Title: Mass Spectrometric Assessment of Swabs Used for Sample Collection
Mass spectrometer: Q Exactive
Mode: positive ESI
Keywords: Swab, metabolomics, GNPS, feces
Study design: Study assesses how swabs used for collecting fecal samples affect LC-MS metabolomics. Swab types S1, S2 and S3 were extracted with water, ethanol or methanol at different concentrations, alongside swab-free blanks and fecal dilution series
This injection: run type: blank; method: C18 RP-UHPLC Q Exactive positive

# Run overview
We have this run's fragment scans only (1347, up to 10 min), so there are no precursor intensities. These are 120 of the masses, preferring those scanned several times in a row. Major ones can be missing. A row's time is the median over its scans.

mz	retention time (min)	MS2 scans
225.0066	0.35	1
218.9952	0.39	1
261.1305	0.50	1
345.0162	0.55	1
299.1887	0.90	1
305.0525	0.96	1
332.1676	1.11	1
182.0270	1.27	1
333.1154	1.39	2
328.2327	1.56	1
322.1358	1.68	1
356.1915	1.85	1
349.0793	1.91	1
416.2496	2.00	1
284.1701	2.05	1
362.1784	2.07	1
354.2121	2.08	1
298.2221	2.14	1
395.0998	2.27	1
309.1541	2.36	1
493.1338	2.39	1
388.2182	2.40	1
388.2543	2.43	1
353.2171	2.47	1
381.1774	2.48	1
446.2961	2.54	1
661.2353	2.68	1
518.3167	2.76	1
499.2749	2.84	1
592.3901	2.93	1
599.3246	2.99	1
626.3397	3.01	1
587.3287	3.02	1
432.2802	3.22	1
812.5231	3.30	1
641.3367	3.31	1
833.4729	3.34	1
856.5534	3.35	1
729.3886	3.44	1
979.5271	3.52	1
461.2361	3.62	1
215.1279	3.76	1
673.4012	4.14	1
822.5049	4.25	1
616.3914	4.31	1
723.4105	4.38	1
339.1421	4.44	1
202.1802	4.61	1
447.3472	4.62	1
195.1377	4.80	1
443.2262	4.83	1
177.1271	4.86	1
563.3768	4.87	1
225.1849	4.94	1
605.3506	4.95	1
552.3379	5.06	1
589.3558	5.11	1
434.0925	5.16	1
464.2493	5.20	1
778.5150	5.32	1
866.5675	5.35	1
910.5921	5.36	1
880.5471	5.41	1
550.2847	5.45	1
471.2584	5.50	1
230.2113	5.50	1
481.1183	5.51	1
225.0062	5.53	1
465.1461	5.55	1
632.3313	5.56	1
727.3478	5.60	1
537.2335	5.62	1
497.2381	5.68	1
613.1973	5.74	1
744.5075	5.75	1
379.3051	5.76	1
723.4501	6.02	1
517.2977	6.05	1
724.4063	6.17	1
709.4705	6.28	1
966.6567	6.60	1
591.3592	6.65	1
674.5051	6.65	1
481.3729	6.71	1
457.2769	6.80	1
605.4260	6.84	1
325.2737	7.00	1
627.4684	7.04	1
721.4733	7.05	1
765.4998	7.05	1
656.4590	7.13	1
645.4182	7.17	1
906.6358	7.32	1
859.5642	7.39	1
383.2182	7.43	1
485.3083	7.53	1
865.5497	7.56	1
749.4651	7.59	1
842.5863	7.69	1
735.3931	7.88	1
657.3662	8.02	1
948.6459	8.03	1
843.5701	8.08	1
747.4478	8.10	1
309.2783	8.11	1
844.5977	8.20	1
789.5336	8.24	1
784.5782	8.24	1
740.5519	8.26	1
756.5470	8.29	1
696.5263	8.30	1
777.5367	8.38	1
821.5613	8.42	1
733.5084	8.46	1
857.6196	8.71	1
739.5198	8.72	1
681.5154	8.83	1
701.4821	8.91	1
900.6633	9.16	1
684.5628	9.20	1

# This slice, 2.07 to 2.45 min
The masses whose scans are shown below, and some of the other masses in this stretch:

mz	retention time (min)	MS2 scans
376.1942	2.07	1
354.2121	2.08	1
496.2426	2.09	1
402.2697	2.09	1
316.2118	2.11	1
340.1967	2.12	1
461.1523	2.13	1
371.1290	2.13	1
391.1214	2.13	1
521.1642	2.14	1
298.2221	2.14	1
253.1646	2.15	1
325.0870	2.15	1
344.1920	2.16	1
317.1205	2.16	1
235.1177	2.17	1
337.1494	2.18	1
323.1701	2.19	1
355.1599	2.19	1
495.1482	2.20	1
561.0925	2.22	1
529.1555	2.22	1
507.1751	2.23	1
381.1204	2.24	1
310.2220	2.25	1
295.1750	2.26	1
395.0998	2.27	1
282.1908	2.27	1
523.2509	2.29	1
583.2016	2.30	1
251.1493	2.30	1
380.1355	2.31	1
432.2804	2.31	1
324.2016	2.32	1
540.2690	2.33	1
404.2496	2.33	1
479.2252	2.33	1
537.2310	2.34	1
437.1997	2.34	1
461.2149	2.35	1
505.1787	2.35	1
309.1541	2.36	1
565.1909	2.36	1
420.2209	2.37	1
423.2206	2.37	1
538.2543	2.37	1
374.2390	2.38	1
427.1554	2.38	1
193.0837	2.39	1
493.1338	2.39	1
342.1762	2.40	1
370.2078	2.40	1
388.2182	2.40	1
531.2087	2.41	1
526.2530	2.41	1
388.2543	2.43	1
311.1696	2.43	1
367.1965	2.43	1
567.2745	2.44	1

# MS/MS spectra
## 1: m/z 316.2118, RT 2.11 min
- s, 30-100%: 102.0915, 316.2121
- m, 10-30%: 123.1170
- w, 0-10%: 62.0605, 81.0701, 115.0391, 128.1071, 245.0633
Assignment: Likely formula C16H29NO5 ([M+H]+, ion C16H30NO5+). Estimated probability 0.91.
Possible structures for C16H29NO5 [M+H]+ (probability):
  0.11 COC(=O)CCC(=O)OCCN1C(C)(C)CC(O)CC1(C)C
  0.03 CC1(C)CC(OC(=O)CCCC(=O)O)CC(C)(C)N1CCO (in silico)
  0.03 COC(=O)CCC(=O)OC1CC(C)(C)N(CCO)C(C)(C)C1 (in silico)
  0.83 none of these
Peak assignments:
  62.0605 C2H8NO+
  81.0701 C6H9+
  102.0915 C5H12NO+
  123.1170 C9H15+
  316.2121 precursor

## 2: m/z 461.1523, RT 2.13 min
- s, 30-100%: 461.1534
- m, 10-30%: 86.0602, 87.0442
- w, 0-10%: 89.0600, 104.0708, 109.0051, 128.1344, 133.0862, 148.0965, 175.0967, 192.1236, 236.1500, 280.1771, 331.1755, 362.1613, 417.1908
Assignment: Fragments with one fitting formula: 148.0965 C6H14NO3+, 104.0708 C4H10NO2+, 89.0600 C4H9O2+, 87.0442 C4H7O2+, 86.0602 C4H8NO+. Often a marker: 89.0600 (polyethylene glycol unit); isomers are possible. Ranked ion formulas (unconfirmed): C20H26N2NaO9+ 0.14.

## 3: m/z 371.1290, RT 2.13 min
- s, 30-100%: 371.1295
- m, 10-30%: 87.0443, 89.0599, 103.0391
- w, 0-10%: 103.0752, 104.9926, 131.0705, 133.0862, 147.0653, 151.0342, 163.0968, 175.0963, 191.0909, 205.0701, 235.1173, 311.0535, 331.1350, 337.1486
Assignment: Fragments with one fitting formula: 131.0705 C6H11O3+, 103.0391 C4H7O3+, 89.0599 C4H9O2+, 87.0443 C4H7O2+. Often a marker: 89.0599 (polyethylene glycol unit); isomers are possible. Ranked ion formulas (unconfirmed): C12H23N2O11+ 0.27.

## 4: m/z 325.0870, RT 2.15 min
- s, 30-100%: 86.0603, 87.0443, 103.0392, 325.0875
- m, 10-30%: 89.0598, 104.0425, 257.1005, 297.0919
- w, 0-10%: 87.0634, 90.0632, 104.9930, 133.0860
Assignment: Mass differences fit CO to 297.0919. Fragments with one fitting formula: 103.0392 C4H7O3+, 89.0598 C4H9O2+, 87.0443 C4H7O2+, 86.0603 C4H8NO+. Often a marker: 89.0598 (polyethylene glycol unit); isomers are possible. Ranked ion formulas (unconfirmed): C10H17N2O10+ 0.15.

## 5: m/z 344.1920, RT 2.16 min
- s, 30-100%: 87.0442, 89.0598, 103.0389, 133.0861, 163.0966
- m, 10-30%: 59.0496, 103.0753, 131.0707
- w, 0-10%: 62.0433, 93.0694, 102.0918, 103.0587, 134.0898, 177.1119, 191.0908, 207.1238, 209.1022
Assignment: Likely formula C13H26O9 ([M+NH4]+, ion C13H30NO9+). Estimated probability 0.83.
Peak assignments:
  59.0496 C3H7O+
  87.0442 C4H7O2+
  89.0598 C4H9O2+
  93.0694 C7H9+
  103.0389 C4H7O3+
  103.0753 C5H11O2+
  131.0707 C6H11O3+
  163.0966 C7H15O4+
  207.1238 C9H19O5+
  209.1022 C8H17O6+

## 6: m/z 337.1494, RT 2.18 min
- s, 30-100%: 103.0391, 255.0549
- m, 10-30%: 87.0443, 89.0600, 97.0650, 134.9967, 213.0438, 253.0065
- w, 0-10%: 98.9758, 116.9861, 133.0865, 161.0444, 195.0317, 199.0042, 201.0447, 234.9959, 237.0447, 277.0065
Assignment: The ion is C14H25O9+. Another ion of the same compound would help confirm this. Estimated probability 0.97.
Peak assignments:
  87.0443 C4H7O2+
  89.0600 C4H9O2+
  97.0650 C6H9O+
  103.0391 C4H7O3+
  161.0444 C6H9O5+

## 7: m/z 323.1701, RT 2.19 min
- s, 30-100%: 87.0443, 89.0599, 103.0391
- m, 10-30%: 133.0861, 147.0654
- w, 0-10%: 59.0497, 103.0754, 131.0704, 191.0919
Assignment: The ion is C14H27O8+. Estimated probability 1.00.
Possible structures for C14H26O8 [M+H]+ (probability):
  0.43 1,4,7,10,13,16,19-heptaoxacyclohenicosan-2-one, O=C1COCCOCCOCCOCCOCCOCCO1
  0.57 none of these
Peak assignments:
  59.0497 C3H7O+
  87.0443 C4H7O2+
  89.0599 C4H9O2+
  103.0391 C4H7O3+
  103.0754 C5H11O2+
  131.0704 C6H11O3+
  147.0654 C6H11O4+

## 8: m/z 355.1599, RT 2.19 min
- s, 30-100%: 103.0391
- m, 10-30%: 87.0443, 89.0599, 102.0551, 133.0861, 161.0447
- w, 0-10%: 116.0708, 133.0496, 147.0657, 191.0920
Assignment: Likely formula C14H26O10 ([M+H]+, ion C14H27O10+). Estimated probability 0.99. Class: Carboxylic acids and derivatives.
Peak assignments:
  87.0443 C4H7O2+
  89.0599 C4H9O2+
  103.0391 C4H7O3+
  147.0657 C6H11O4+
  161.0447 C6H9O5+
  191.0920 C8H15O5+

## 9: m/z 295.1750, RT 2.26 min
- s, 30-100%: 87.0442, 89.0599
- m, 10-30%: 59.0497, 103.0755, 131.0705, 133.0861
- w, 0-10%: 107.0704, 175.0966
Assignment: Likely formula C13H26O7 ([M+H]+, ion C13H27O7+). Estimated probability 0.73.
Possible structures for C13H26O7 [M+H]+ (probability):
  0.18 COCCOCCOCCOCCOCCC(=O)OC
  0.82 none of these
Peak assignments:
  59.0497 C3H7O+
  87.0442 C4H7O2+
  89.0599 C4H9O2+
  103.0755 C5H11O2+
  131.0705 C6H11O3+
  175.0966 C8H15O4+

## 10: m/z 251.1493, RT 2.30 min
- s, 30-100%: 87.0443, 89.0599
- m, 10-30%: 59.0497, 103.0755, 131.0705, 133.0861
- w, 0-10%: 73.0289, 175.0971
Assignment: Likely formula C11H22O6 ([M+H]+, ion C11H23O6+). Estimated probability 0.98.
Possible structures for C11H22O6 [M+H]+ (probability):
  0.11 methyl 3-[2-[2-(2-methoxyethoxy)ethoxy]ethoxy]propanoate, COCCOCCOCCOCCC(=O)OC
  0.89 none of these
Peak assignments:
  59.0497 C3H7O+
  73.0289 C3H5O2+
  87.0443 C4H7O2+
  89.0599 C4H9O2+
  103.0755 C5H11O2+
  131.0705 C6H11O3+
  175.0971 C8H15O4+

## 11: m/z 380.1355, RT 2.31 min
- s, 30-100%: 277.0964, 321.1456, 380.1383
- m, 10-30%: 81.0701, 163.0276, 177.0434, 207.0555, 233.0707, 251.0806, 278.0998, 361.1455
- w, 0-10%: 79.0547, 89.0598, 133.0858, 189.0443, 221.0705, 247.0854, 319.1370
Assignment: Fragments with one fitting formula: 89.0598 C4H9O2+, 81.0701 C6H9+, 79.0547 C6H7+.

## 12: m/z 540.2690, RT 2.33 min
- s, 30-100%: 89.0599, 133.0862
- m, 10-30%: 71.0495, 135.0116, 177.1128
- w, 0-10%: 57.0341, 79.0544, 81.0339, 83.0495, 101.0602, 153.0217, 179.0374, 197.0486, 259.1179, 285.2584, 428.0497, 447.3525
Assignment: Fragments with one fitting formula: 89.0599 C4H9O2+, 71.0495 C4H7O+. Often a marker: 89.0599 (polyethylene glycol unit); isomers are possible.

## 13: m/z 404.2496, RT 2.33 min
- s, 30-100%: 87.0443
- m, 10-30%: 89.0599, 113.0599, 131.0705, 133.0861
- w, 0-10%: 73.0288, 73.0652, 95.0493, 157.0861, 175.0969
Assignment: Best ion formula, uncertain: C16H38NO10+. Another ion of the same compound would help confirm this. Estimated probability 0.59.
Peak assignments:
  73.0288 C3H5O2+
  87.0443 C4H7O2+
  89.0599 C4H9O2+
  113.0599 C6H9O2+
  131.0705 C6H11O3+
  175.0969 C8H15O4+

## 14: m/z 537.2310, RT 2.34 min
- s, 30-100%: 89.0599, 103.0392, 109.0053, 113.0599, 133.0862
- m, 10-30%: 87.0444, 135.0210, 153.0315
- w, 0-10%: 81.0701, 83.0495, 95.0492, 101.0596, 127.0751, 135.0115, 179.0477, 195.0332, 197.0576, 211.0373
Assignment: Ranked ion formulas (unconfirmed): C20H42O14P+ 0.65; C25H38NaO11+ 0.33. The first would be C20H41O14P as [M+H]+. Under C20H42O14P+: assigned product ions: 211.0373 C6H12O6P+, 197.0576 C6H14O5P+, 179.0477 C6H12O4P+, 153.0315 C4H10O4P+, 135.0210 C4H8O3P+, 127.0751 C7H11O2+, 113.0599 C6H9O2+, 109.0053 C2H6O3P+, 103.0392 C4H7O3+, 101.0596 C5H9O2+, 95.0492 C6H7O+, 89.0599 C4H9O2+, 87.0444 C4H7O2+, 83.0495 C5H7O+, 81.0701 C6H9+.

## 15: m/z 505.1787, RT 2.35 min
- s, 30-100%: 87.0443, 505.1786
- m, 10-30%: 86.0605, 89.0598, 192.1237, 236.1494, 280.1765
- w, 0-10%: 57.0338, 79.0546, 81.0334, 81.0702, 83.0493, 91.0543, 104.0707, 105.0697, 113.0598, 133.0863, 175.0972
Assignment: Fragments with one fitting formula: 113.0598 C6H9O2+, 105.0697 C8H9+, 104.0707 C4H10NO2+, 91.0543 C7H7+, 89.0598 C4H9O2+, 87.0443 C4H7O2+, 86.0605 C4H8NO+, 83.0493 C5H7O+, 81.0702 C6H9+, 81.0334 C5H5O+, 79.0546 C6H7+, 57.0338 C3H5O+. Often a marker: 89.0598 (polyethylene glycol unit); isomers are possible. Ranked ion formulas (unconfirmed): C22H30N2NaO10+ 0.14.

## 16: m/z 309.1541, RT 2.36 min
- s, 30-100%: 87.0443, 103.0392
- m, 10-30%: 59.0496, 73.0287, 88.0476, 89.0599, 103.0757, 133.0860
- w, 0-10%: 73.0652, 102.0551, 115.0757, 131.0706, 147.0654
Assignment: Best ion formula, uncertain: C13H25O8+. Estimated probability 0.79.
Peak assignments:
  59.0496 C3H7O+
  73.0287 C3H5O2+
  87.0443 C4H7O2+
  89.0599 C4H9O2+
  103.0392 C4H7O3+
  103.0757 C5H11O2+
  115.0757 C6H11O2+
  131.0706 C6H11O3+
  147.0654 C6H11O4+

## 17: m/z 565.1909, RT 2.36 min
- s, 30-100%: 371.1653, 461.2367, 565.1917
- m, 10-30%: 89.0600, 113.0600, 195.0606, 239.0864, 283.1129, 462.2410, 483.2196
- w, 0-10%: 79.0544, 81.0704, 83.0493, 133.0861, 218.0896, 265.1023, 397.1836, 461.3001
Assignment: Best ion formula, uncertain: C25H34NaO13+. A better scan would help confirm this.

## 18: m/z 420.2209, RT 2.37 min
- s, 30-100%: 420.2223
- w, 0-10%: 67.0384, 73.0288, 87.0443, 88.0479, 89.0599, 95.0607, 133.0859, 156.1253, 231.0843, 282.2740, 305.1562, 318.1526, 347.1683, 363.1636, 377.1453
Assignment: Likely formula C17H35NO9 ([M+Na]+, ion C17H35NNaO9+). Another ion of the same compound would help confirm this. Estimated probability 0.88.
Peak assignments:
  73.0288 C3H5O2+
  87.0443 C4H7O2+
  89.0599 C4H9O2+
  231.0843 C8H16NaO6+
  305.1562 C12H26NaO7+
  318.1526 C12H25NNaO7+
  347.1683 C14H28NaO8+
  363.1636 C14H28NaO9+
  420.2223 precursor

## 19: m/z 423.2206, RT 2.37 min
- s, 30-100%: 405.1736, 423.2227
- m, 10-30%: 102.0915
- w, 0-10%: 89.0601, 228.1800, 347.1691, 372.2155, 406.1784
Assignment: Best ion formula, uncertain: C17H36NaO10+. Another ion of the same compound would help confirm this.

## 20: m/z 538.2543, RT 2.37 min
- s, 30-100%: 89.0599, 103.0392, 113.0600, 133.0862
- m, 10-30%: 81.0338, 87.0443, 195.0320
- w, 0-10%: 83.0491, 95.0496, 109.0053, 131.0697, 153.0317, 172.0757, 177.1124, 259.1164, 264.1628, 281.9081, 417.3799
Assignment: Fragments with one fitting formula: 113.0600 C6H9O2+, 103.0392 C4H7O3+, 95.0496 C6H7O+, 89.0599 C4H9O2+, 87.0443 C4H7O2+, 83.0491 C5H7O+, 81.0338 C5H5O+. Often a marker: 89.0599 (polyethylene glycol unit); isomers are possible. Ranked ion formulas (unconfirmed): C29H36N3O7+ 0.31.

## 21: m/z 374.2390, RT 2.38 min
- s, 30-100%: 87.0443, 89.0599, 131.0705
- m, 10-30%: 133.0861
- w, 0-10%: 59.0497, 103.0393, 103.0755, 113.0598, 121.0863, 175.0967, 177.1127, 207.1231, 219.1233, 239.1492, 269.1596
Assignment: Best ion formula, uncertain: C15H36NO9+. Estimated probability 0.66.
Possible structures for C15H32O9 [M+NH4]+ (probability):
  0.41 COC(O)COCCOCCOCCOCCOCCOCCO
  0.59 none of these
Peak assignments:
  59.0497 C3H7O+
  87.0443 C4H7O2+
  89.0599 C4H9O2+
  103.0755 C5H11O2+
  113.0598 C6H9O2+
  131.0705 C6H11O3+
  175.0967 C8H15O4+
  239.1492 C10H23O6+

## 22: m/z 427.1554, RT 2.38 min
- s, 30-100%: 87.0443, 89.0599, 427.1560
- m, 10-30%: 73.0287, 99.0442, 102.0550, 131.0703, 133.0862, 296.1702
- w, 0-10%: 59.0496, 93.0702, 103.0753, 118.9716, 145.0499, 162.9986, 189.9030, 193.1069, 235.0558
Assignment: Ranked ion formulas (unconfirmed): C15H27N2O12+ 0.74. The first would be C15H26N2O12 as [M+H]+. Under C15H27N2O12+: peaks explained: 296.1702 C12H26NO7+, 235.0558 C7H11N2O7+, 193.1069 C8H17O5+, 162.9986 C3H3N2O6+, 145.0499 C6H9O4+, 131.0703 C6H11O3+, 103.0753 C5H11O2+, 102.0550 C4H8NO2+, 99.0442 C5H7O2+, 93.0702 C7H9+, 89.0599 C4H9O2+, 87.0443 C4H7O2+, 73.0287 C3H5O2+, 59.0496 C3H7O+.

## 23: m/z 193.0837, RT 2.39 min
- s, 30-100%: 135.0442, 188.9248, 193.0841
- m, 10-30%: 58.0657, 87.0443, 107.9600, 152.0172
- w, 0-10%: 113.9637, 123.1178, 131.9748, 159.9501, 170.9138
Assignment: Best ion formula, uncertain: C9H14NaO3+. A better scan would help confirm this.

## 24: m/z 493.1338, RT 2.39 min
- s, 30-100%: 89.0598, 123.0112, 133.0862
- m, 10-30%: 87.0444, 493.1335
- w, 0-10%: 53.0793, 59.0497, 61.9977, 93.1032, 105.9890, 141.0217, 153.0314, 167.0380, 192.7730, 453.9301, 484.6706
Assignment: Fragments with one fitting formula: 89.0598 C4H9O2+, 87.0444 C4H7O2+. Often a marker: 89.0598 (polyethylene glycol unit); isomers are possible.

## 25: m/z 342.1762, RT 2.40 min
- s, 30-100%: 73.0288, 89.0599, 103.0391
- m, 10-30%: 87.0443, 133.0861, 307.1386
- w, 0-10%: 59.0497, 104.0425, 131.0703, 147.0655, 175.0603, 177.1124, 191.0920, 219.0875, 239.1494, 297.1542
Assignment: Likely formula C13H24O9 ([M+NH4]+, ion C13H28NO9+). Estimated probability 0.97.
Possible structures for C13H24O9 [M+NH4]+ (probability):
  0.09 O=COCCOCCOCCOCCOCCOCC(=O)O (in silico)
  0.06 O=COC(=O)COCCOCCOCCOCCOCCO (in silico)
  0.85 none of these
Peak assignments:
  73.0288 C3H5O2+
  87.0443 C4H7O2+
  89.0599 C4H9O2+
  103.0391 C4H7O3+
  131.0703 C6H11O3+
  147.0655 C6H11O4+
  175.0603 C7H11O5+
  191.0920 C8H15O5+
  239.1494 C10H23O6+
  297.1542 C12H25O8+
  307.1386 C13H23O8+

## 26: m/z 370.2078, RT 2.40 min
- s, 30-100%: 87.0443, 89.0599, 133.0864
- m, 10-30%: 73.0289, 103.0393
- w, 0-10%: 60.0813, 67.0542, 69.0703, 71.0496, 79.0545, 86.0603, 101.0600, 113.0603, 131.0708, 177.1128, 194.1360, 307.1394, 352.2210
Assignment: Ranked ion formulas (unconfirmed): C15H32NO9+ 0.76. Under C15H32NO9+: fragments: 307.1394 C13H23O8+, 131.0708 C6H11O3+, 113.0603 C6H9O2+, 103.0393 C4H7O3+, 101.0600 C5H9O2+, 89.0599 C4H9O2+, 87.0443 C4H7O2+, 73.0289 C3H5O2+.

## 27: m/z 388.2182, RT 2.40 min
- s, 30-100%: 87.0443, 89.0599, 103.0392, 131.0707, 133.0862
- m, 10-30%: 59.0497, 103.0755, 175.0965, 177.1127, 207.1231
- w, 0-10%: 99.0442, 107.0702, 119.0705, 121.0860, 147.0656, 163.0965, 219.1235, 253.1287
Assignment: Best ion formula, uncertain: C15H34NO10+. Estimated probability 0.56.
Possible structures for C15H30O10 [M+NH4]+ (probability):
  0.11 O=C(O)OCCOCCOCCOCCOCCOCCOCCO
  0.89 none of these
Peak assignments:
  59.0497 C3H7O+
  87.0443 C4H7O2+
  89.0599 C4H9O2+
  99.0442 C5H7O2+
  103.0392 C4H7O3+
  103.0755 C5H11O2+
  107.0702 C4H11O3+
  121.0860 C5H13O3+
  131.0707 C6H11O3+
  147.0656 C6H11O4+
  163.0965 C7H15O4+
  175.0965 C8H15O4+
  207.1231 C9H19O5+
  253.1287 C10H21O7+

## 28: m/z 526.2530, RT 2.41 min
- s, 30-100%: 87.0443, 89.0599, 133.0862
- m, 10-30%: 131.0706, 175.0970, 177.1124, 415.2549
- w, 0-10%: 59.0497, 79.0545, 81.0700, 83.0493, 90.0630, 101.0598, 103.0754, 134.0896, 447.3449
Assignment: Fragments with one fitting formula: 131.0706 C6H11O3+, 89.0599 C4H9O2+, 87.0443 C4H7O2+, 83.0493 C5H7O+, 59.0497 C3H7O+. Often a marker: 89.0599 (polyethylene glycol unit); isomers are possible.

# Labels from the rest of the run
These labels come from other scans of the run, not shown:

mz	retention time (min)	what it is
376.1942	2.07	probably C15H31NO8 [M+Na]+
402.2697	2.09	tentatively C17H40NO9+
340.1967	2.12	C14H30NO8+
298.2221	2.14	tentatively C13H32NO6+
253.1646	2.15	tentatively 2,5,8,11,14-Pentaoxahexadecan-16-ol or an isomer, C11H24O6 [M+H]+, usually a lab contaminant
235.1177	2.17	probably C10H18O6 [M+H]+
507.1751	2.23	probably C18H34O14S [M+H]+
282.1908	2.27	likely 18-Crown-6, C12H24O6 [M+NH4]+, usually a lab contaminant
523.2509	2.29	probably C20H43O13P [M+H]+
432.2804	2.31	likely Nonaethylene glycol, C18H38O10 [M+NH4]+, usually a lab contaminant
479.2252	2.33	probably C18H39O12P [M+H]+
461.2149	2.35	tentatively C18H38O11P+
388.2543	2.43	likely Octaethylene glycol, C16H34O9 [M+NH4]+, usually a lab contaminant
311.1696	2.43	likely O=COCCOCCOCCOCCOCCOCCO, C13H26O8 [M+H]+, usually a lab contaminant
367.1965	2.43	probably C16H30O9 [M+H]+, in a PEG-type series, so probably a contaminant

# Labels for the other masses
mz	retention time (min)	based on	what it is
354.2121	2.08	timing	probably [M+H]+ of the molecule that gives 376.1942 (C15H31NO8)
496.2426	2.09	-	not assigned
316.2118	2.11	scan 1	probably C16H29NO5 [M+H]+
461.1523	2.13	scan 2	not assigned
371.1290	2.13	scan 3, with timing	probably [M+2Na-H]+ of the molecule that gives 344.1920 (C13H26O9)
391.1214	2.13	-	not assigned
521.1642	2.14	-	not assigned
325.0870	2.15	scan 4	not assigned
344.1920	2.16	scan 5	probably C13H26O9 [M+NH4]+
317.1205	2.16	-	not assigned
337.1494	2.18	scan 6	probably C14H25O9+
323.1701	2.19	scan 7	C14H27O8+, in a PEG-type series, so probably a contaminant
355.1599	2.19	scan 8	probably C14H26O10 [M+H]+
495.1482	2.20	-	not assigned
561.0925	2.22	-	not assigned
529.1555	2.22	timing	probably [M+Na]+ of the molecule that gives 507.1751 (C18H34O14S)
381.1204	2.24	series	probably a PEG-type polymer or detergent, in a series with steps of C2H4O
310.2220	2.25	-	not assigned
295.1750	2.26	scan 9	probably C13H26O7 [M+H]+
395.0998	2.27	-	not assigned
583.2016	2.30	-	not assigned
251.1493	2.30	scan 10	probably C11H22O6 [M+H]+
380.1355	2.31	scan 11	not assigned
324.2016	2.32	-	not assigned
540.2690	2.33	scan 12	not assigned
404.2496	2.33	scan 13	tentatively C16H38NO10+
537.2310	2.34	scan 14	not assigned
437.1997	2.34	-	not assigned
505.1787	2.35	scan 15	not assigned
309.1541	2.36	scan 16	tentatively C13H25O8+
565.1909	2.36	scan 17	tentatively C25H34NaO13+
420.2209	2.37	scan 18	probably C17H35NO9 [M+Na]+
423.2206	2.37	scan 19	tentatively C17H36NaO10+, in a PEG-type series, so probably a contaminant
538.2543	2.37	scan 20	not assigned
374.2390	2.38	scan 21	tentatively C15H36NO9+
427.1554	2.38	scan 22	not assigned
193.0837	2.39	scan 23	tentatively C9H14NaO3+
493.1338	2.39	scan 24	not assigned
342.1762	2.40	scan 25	probably C13H24O9 [M+NH4]+
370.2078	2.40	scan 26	not assigned
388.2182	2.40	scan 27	tentatively C15H34NO10+
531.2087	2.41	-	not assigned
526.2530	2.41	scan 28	not assigned
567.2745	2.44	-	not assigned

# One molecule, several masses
- At 2.07 min, 2 masses probably come from one molecule, C15H31NO8: 376.1942 [M+Na]+ and 354.2121 [M+H]+.
- At 2.16 min, 2 masses probably come from one molecule, C13H26O9: 344.1920 [M+NH4]+ and 371.1290 [M+2Na-H]+.
- At 2.23 min, 2 masses probably come from one molecule, C18H34O14S: 507.1751 [M+H]+ and 529.1555 [M+Na]+.